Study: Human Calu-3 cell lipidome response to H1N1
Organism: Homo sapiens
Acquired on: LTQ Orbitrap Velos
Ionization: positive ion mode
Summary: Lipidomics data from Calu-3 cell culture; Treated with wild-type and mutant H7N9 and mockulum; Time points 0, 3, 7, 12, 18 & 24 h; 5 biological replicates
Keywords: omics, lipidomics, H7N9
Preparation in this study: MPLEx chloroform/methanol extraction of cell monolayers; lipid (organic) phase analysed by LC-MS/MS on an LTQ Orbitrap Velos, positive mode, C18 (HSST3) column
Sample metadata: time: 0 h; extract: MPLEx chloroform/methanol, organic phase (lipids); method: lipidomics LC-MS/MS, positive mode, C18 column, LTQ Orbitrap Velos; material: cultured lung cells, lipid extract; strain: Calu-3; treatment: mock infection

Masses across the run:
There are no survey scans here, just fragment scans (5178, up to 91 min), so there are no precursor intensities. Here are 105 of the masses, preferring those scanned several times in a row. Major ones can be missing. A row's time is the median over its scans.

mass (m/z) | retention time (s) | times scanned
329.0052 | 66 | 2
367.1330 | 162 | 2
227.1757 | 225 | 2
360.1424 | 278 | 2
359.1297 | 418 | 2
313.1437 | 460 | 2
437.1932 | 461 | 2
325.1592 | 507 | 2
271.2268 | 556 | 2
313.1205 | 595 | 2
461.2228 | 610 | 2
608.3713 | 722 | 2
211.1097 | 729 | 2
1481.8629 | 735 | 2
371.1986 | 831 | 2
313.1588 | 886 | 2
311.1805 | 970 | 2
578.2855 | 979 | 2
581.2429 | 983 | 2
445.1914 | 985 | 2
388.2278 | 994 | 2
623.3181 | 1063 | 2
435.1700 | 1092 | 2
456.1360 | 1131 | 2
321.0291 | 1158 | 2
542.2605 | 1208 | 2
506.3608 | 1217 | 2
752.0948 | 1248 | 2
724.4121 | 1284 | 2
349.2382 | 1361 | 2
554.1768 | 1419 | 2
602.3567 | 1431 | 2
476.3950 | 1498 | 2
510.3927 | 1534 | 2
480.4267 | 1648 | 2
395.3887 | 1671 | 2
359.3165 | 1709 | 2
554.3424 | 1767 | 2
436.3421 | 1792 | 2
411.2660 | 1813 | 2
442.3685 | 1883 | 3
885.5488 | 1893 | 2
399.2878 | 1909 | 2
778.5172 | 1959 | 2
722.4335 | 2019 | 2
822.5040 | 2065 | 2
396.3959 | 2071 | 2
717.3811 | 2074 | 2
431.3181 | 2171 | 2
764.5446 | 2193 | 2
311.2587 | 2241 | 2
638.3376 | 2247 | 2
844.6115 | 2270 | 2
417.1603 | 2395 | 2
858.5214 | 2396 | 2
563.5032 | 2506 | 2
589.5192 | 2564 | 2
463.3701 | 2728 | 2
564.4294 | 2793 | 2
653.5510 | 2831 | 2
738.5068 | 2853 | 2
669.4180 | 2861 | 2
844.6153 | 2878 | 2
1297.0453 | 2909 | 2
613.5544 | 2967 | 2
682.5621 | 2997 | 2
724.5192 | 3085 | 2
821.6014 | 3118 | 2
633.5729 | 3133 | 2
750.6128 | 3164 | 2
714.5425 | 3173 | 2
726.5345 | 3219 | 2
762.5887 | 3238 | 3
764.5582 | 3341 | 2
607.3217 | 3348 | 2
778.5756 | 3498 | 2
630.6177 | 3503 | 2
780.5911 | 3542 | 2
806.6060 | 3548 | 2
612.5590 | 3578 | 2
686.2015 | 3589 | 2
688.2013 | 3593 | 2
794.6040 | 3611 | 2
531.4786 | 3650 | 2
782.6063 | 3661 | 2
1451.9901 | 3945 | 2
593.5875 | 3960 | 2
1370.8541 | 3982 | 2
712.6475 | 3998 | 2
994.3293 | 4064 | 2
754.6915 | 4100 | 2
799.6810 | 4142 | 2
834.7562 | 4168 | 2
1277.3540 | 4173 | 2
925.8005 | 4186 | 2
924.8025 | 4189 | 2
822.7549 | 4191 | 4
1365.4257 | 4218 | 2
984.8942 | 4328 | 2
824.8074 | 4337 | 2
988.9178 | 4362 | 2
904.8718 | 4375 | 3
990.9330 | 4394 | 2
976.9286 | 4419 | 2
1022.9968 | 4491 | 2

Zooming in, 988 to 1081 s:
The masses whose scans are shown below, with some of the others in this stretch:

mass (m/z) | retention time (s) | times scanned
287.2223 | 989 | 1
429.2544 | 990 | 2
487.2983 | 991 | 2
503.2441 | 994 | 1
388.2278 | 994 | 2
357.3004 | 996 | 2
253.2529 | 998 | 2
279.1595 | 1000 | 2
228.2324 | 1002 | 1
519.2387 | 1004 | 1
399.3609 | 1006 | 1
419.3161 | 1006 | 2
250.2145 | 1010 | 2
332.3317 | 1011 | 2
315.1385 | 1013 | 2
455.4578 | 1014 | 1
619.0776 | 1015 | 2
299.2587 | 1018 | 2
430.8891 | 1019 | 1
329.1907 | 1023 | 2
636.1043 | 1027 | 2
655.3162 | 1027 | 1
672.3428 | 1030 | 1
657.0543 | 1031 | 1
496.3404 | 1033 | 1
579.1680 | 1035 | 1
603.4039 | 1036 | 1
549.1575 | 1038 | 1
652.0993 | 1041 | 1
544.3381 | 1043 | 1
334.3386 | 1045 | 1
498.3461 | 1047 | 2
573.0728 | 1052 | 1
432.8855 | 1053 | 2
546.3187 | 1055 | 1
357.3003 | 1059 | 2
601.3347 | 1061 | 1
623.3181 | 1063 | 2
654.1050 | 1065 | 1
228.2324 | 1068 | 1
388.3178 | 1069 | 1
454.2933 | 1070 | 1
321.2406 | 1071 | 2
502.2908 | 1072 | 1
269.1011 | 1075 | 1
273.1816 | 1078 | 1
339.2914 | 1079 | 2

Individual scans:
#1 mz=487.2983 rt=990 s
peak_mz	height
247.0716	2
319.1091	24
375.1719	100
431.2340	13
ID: C29H44O4P+; most likely C29H43O4P as [M+H]+. No structure assigned. Likely class: Organic phosphoric acids and derivatives.
Ranked candidates for C29H43O4P [M+H]+:
- CC(C)(C)c1cc2c(c(C(C)(C)C)c1)OP(=O)(O)Oc1c(cc(C(C)(C)C)cc1C(C)(C)C)C2, p=48%
- CC(C)(C)c1ccc2c(C(C)(C)C)c1Cc1c(C(C)(C)C)ccc(c1C(C)(C)C)OP(=O)(O)O2, p=4%
- COP1(=O)Oc2c(cc(C(C)(C)C)cc2C(C)(C)C)-c2cc(C(C)(C)C)cc(C(C)(C)C)c2O1, p=4%
- CC(C)(C)c1cc2c(c(C(C)(C)C)c1)Cc1c(cc(C(C)(C)C)cc1C(C)(C)C)OP(=O)(O)O2, p=4%
- none of these, p=40%
Assigned peaks:
- 431.2340 = C25H36O4P+ (C4H8 lost)
- 375.1719 = C21H28O4P+ (C8H16 lost)
- 319.1091 = C17H20O4P+ (C12H24 lost)

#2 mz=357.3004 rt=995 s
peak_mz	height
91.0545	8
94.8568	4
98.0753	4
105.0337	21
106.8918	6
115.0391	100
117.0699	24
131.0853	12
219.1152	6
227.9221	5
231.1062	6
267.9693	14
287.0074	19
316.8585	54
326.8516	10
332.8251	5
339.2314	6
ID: C21H41O4+; most likely C21H40O4 as [M+H]+. No structure assigned.
Assigned peaks:
- 131.0853 = C10H11+
- 117.0699 = C9H9+
- 115.0391 = C5H7O3+
- 105.0337 = C7H5O+
- 91.0545 = C7H7+

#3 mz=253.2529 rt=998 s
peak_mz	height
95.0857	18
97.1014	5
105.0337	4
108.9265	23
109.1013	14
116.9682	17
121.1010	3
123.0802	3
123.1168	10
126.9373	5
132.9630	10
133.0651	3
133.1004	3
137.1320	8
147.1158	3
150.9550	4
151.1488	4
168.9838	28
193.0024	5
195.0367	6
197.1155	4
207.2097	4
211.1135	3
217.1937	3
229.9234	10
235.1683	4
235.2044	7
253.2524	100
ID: Small ions: 151.1488 C11H19+, 137.1320 C10H17+, 123.1168 C9H15+, 109.1013 C8H13+, 97.1014 C7H13+, 95.0857 C7H11+.

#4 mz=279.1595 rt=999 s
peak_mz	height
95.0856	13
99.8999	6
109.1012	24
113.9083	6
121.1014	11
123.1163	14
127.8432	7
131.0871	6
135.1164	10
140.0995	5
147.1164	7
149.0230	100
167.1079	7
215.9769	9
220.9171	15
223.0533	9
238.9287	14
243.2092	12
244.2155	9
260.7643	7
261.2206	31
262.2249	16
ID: Tentatively Dibutyl phthalate, CCCCOC(=O)c1ccccc1C(=O)OCCCC or a related isomer (C16H22O4, [M+H]+).
Ranked candidates for C16H22O4 [M+H]+:
- Dibutyl phthalate, CCCCOC(=O)c1ccccc1C(=O)OCCCC, p=9%
- Diisobutyl phthalate, CC(C)COC(=O)c1ccccc1C(=O)OCC(C)C, p=3%
- none of these, p=88%
Assigned peaks:
- 149.0230 = C8H5O3+ (C8H18O lost)
- 147.1164 = C11H15+ (C5H8O4 lost)
- 135.1164 = C10H15+ (C6H8O4 lost)
- 123.1163 = C9H15+ (C7H8O4 lost)
- 121.1014 = C9H13+ (C7H10O4 lost)
- 109.1012 = C8H13+ (C8H10O4 lost)
- 95.0856 = C7H11+ (C9H12O4 lost)

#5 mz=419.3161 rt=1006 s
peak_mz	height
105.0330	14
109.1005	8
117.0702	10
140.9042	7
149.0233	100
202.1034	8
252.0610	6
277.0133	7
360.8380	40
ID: C26H43O4+; most likely C26H42O4 as [M+H]+. No structure assigned.
Assigned peaks:
- 149.0233 = C8H5O3+
- 117.0702 = C9H9+
- 109.1005 = C8H13+
- 105.0330 = C7H5O+

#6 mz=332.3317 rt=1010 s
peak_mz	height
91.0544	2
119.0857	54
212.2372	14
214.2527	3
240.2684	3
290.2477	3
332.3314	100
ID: Composition C23H42N+; not identified further. Likely class: Benzene and substituted derivatives.
Assigned peaks:
- 332.3314 = C23H42N+ (precursor)
- 240.2684 = C16H34N+ (C7H8 lost)
- 214.2527 = C14H32N+ (C9H10 lost)
- 212.2372 = C14H30N+ (C9H12 lost)
- 119.0857 = C9H11+
- 91.0544 = C7H7+

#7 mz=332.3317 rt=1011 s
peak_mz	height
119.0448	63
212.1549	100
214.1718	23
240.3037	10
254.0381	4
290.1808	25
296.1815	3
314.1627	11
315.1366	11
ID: Composition C23H42N+; not identified further. This scan alone may not settle the call.

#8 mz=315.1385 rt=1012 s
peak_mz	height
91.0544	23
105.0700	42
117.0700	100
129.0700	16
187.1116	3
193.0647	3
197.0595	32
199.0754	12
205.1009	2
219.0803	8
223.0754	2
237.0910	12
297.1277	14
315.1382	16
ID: Ion formula probably C22H19O2+.
Assigned peaks:
- 315.1382 = C22H19O2+ (precursor)
- 297.1277 = C22H17O+ (H2O lost)
- 237.0910 = C16H13O2+ (C6H6 lost)
- 219.0803 = C16H11O+ (C6H8O lost)
- 199.0754 = C13H11O2+ (C9H8 lost)
- 197.0595 = C13H9O2+ (C9H10 lost)
- 129.0700 = C10H9+ (C12H10O2 lost)
- 117.0700 = C9H9+ (C13H10O2 lost)
- 105.0700 = C8H9+
- 91.0544 = C7H7+

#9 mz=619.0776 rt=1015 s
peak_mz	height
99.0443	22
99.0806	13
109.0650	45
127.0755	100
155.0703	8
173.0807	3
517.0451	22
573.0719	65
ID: Mass differences fit CH2O2 to 573.0719. Tentative formulas, best first: C23H23O20+, score 0.84; C23H28BrN2O13+, score 0.10. Top candidate: [M+H]+ of C23H22O20. Under C23H23O20+: assigned ions: 573.0719 C22H21O18+, 517.0451 C19H17O17+, 155.0703 C8H11O3+, 127.0755 C7H11O2+, 109.0650 C7H9O+, 99.0806 C6H11O+, 99.0443 C5H7O2+.

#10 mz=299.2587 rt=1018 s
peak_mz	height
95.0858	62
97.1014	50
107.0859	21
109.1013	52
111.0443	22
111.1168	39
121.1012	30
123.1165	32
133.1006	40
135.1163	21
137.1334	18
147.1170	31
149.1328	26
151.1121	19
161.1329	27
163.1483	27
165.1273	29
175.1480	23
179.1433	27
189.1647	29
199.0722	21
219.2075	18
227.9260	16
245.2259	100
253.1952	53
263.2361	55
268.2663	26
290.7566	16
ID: C18H35O3+; most likely C18H34O3 as [M+H]+. No structure assigned.
Assigned peaks:
- 263.2361 = C18H31O+ (2 H2O lost)
- 245.2259 = C18H29+ (3 H2O lost)
- 163.1483 = C12H19+
- 161.1329 = C12H17+
- 151.1121 = C10H15O+
- 149.1328 = C11H17+
- 147.1170 = C11H15+
- 137.1334 = C10H17+ (C8H18O3 lost)
- 135.1163 = C10H15+
- 133.1006 = C10H13+
- 123.1165 = C9H15+ (C9H20O3 lost)
- 121.1012 = C9H13+
- 111.1168 = C8H15+ (C10H20O3 lost)
- 111.0443 = C6H7O2+
- 109.1013 = C8H13+ (C10H22O3 lost)
- 107.0859 = C8H11+
- 97.1014 = C7H13+
- 95.0858 = C7H11+

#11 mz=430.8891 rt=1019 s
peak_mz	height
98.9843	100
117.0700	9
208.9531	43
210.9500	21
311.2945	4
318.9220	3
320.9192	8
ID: Reads as inorganic or metal-containing ion.

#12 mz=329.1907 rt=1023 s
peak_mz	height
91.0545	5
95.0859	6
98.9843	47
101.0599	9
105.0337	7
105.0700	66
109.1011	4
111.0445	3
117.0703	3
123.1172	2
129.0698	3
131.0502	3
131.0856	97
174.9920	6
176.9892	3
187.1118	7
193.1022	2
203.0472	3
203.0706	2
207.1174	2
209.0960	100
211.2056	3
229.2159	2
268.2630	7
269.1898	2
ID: Ion formula probably C24H25O+.
Ranked candidates for C24H24O [M+H]+:
- CC(CC(CC(=O)c1ccccc1)c1ccccc1)c1ccccc1 (in silico), p=15%
- none of these, p=85%
Assigned peaks:
- 209.0960 = C15H13O+ (C9H12 lost)
- 187.1118 = C13H15O+ (C11H10 lost)
- 131.0856 = C10H11+ (C14H14O lost)
- 105.0700 = C8H9+
- 105.0337 = C7H5O+
- 95.0859 = C7H11+
- 91.0545 = C7H7+

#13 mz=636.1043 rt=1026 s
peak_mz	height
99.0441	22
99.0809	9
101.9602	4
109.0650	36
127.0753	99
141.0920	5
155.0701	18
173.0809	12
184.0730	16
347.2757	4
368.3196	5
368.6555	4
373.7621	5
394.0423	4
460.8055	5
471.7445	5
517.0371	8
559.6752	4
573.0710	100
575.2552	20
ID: Tentative formulas, best first: C23H26NO20+, score 0.66. Under C23H26NO20+: fragment formulas: 573.0710 C22H21O18+, 173.0809 C8H13O4+, 155.0701 C8H11O3+, 141.0920 C8H13O2+, 127.0753 C7H11O2+, 109.0650 C7H9O+, 99.0809 C6H11O+, 99.0441 C5H7O2+.

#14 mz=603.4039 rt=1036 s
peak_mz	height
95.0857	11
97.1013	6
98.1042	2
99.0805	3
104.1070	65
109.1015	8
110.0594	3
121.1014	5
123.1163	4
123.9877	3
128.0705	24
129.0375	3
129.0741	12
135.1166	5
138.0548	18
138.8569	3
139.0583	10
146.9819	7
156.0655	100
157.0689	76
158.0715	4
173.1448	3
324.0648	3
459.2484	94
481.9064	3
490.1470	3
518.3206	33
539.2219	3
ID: Small ions: 156.0655 C7H10NO3+, 138.0548 C7H8NO2+, 128.0705 C6H10NO2+, 109.1015 C8H13+, 104.1070 C5H14NO+, 97.1013 C7H13+, 95.0857 C7H11+.

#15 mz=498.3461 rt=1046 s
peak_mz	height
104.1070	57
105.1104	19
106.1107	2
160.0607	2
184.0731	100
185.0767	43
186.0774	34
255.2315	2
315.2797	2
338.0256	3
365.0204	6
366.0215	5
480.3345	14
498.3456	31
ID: Mass differences fit H2O to 480.3345. Small ions: 104.1070 C5H14NO+.

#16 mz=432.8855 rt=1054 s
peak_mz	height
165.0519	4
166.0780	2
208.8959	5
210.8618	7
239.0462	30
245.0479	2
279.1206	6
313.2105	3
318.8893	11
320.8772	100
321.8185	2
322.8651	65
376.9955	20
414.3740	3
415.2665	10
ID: Reads as inorganic or metal-containing ion. This scan alone may not settle the call.

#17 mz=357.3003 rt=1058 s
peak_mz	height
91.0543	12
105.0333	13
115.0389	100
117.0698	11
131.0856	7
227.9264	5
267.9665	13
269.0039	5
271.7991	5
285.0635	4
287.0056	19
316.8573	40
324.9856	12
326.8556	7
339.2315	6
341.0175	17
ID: C21H41O4+; most likely C21H40O4 as [M+H]+. No structure assigned. Likely class: Fatty Acyls.
Assigned peaks:
- 131.0856 = C10H11+
- 117.0698 = C9H9+
- 115.0389 = C5H7O3+
- 105.0333 = C7H5O+
- 91.0543 = C7H7+

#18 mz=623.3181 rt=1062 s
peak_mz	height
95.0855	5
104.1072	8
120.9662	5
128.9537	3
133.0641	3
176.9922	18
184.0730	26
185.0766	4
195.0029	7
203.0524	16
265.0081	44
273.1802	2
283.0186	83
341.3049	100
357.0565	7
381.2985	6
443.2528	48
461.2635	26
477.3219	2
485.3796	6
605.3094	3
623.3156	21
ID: Tentatively the lipid LPI 18:0 (C27H53O12P, [M+Na]+).
Assigned peaks:
- 623.3156 = C27H53NaO12P+ (precursor)
- 461.2635 = C21H43NaO7P+ (C6H10O5 lost)
- 443.2528 = C21H41NaO6P+ (C6H12O6 lost)
- 357.0565 = C9H19NaO11P+
- 341.3049 = C21H41O3+
- 283.0186 = C6H13NaO9P+
- 265.0081 = C6H11NaO8P+
- 203.0524 = C6H12NaO6+
- 195.0029 = C3H9NaO6P+
- 176.9922 = C3H7NaO5P+
- 95.0855 = C7H11+

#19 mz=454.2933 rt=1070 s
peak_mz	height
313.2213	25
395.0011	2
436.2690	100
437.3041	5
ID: Ion formula probably C21H45NO7P+. Another ion of the same compound would help confirm this. Some main peaks are unassigned, so the spectrum may be mixed.

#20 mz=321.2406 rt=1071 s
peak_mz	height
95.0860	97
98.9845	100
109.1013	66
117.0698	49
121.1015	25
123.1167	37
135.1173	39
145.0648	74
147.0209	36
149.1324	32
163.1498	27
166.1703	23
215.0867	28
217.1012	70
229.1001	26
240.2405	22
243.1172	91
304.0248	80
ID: Small ions: 149.1324 C11H17+, 123.1167 C9H15+, 121.1015 C9H13+, 117.0698 C9H9+, 109.1013 C8H13+, 95.0860 C7H11+.

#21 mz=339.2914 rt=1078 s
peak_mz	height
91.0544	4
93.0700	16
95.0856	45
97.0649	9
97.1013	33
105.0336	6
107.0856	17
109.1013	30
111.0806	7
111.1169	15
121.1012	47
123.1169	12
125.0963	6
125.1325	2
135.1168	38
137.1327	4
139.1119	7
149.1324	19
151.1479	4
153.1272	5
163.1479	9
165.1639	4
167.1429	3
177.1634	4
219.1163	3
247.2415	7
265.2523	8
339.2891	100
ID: Composition C21H39O3+; not identified further.
Assigned peaks:
- 339.2891 = C21H39O3+ (precursor)
- 265.2523 = C18H33O+ (C3H6O2 lost)
- 247.2415 = C18H31+ (C3H8O3 lost)
- 177.1634 = C13H21+ (C8H18O3 lost)
- 167.1429 = C11H19O+ (C10H20O2 lost)
- 165.1639 = C12H21+ (C9H18O3 lost)
- 163.1479 = C12H19+ (C9H20O3 lost)
- 153.1272 = C10H17O+ (C11H22O2 lost)
- 151.1479 = C11H19+ (C10H20O3 lost)
- 149.1324 = C11H17+ (C10H22O3 lost)
- 139.1119 = C9H15O+
- 137.1327 = C10H17+
- 135.1168 = C10H15+
- 125.1325 = C9H17+
- 125.0963 = C8H13O+
- 123.1169 = C9H15+
- 121.1012 = C9H13+
- 111.1169 = C8H15+
- 111.0806 = C7H11O+
- 109.1013 = C8H13+
- 107.0856 = C8H11+
- 105.0336 = C7H5O+
- 97.1013 = C7H13+
- 97.0649 = C6H9O+
- 95.0856 = C7H11+
- 93.0700 = C7H9+
- 91.0544 = C7H7+

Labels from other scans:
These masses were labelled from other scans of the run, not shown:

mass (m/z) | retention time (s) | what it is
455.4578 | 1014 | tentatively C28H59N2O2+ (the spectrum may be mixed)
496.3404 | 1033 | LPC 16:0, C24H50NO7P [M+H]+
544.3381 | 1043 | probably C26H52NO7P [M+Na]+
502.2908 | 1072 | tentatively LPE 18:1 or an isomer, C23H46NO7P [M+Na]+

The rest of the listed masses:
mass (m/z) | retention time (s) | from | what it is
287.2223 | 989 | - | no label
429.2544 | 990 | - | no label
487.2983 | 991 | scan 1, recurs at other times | probably C29H43O4P [M+H]+ (perhaps background, or a peak's tail)
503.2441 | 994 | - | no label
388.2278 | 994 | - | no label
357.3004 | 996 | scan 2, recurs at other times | probably C21H40O4 [M+H]+ (perhaps background, or a peak's tail)
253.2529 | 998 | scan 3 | no label
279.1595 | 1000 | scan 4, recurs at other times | tentatively Dibutyl phthalate or an isomer, C16H22O4 [M+H]+, usually a lab contaminant (perhaps background, or a peak's tail)
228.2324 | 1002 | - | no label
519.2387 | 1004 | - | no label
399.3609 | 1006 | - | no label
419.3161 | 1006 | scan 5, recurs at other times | probably C26H42O4 [M+H]+ (perhaps background, or a peak's tail)
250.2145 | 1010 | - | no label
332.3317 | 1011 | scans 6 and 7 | C23H42N+
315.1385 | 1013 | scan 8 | tentatively C22H19O2+
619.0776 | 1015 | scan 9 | no label
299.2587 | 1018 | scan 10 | probably C18H34O3 [M+H]+
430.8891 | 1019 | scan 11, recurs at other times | probably an inorganic or metal-containing ion (perhaps background, or a peak's tail)
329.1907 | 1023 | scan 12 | tentatively C24H25O+
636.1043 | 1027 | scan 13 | no label
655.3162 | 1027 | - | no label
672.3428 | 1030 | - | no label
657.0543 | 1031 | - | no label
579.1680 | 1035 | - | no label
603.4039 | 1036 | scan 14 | no label
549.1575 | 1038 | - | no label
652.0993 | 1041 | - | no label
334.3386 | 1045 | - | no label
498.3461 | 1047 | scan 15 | no label
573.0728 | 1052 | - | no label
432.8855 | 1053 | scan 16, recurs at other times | probably an inorganic or metal-containing ion (perhaps background, or a peak's tail)
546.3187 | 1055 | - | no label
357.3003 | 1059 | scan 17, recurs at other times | probably C21H40O4 [M+H]+ (perhaps background, or a peak's tail)
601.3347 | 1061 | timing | probably [M+H]+ of the molecule that gives 623.3181 (tentatively LPI 18:0)
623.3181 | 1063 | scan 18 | tentatively LPI 18:0, C27H53O12P [M+Na]+
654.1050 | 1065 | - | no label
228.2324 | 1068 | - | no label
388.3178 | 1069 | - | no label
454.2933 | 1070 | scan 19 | tentatively C21H45NO7P+ (the spectrum may be mixed)
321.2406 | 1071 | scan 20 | no label
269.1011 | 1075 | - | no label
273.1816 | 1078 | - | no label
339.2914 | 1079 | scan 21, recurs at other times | C21H39O3+ (perhaps background, or a peak's tail)

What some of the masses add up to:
- At 1063 s, 2 masses probably come from one molecule, tentatively LPI 18:0 (C27H53O12P): 623.3181 [M+Na]+ and 601.3347 [M+H]+.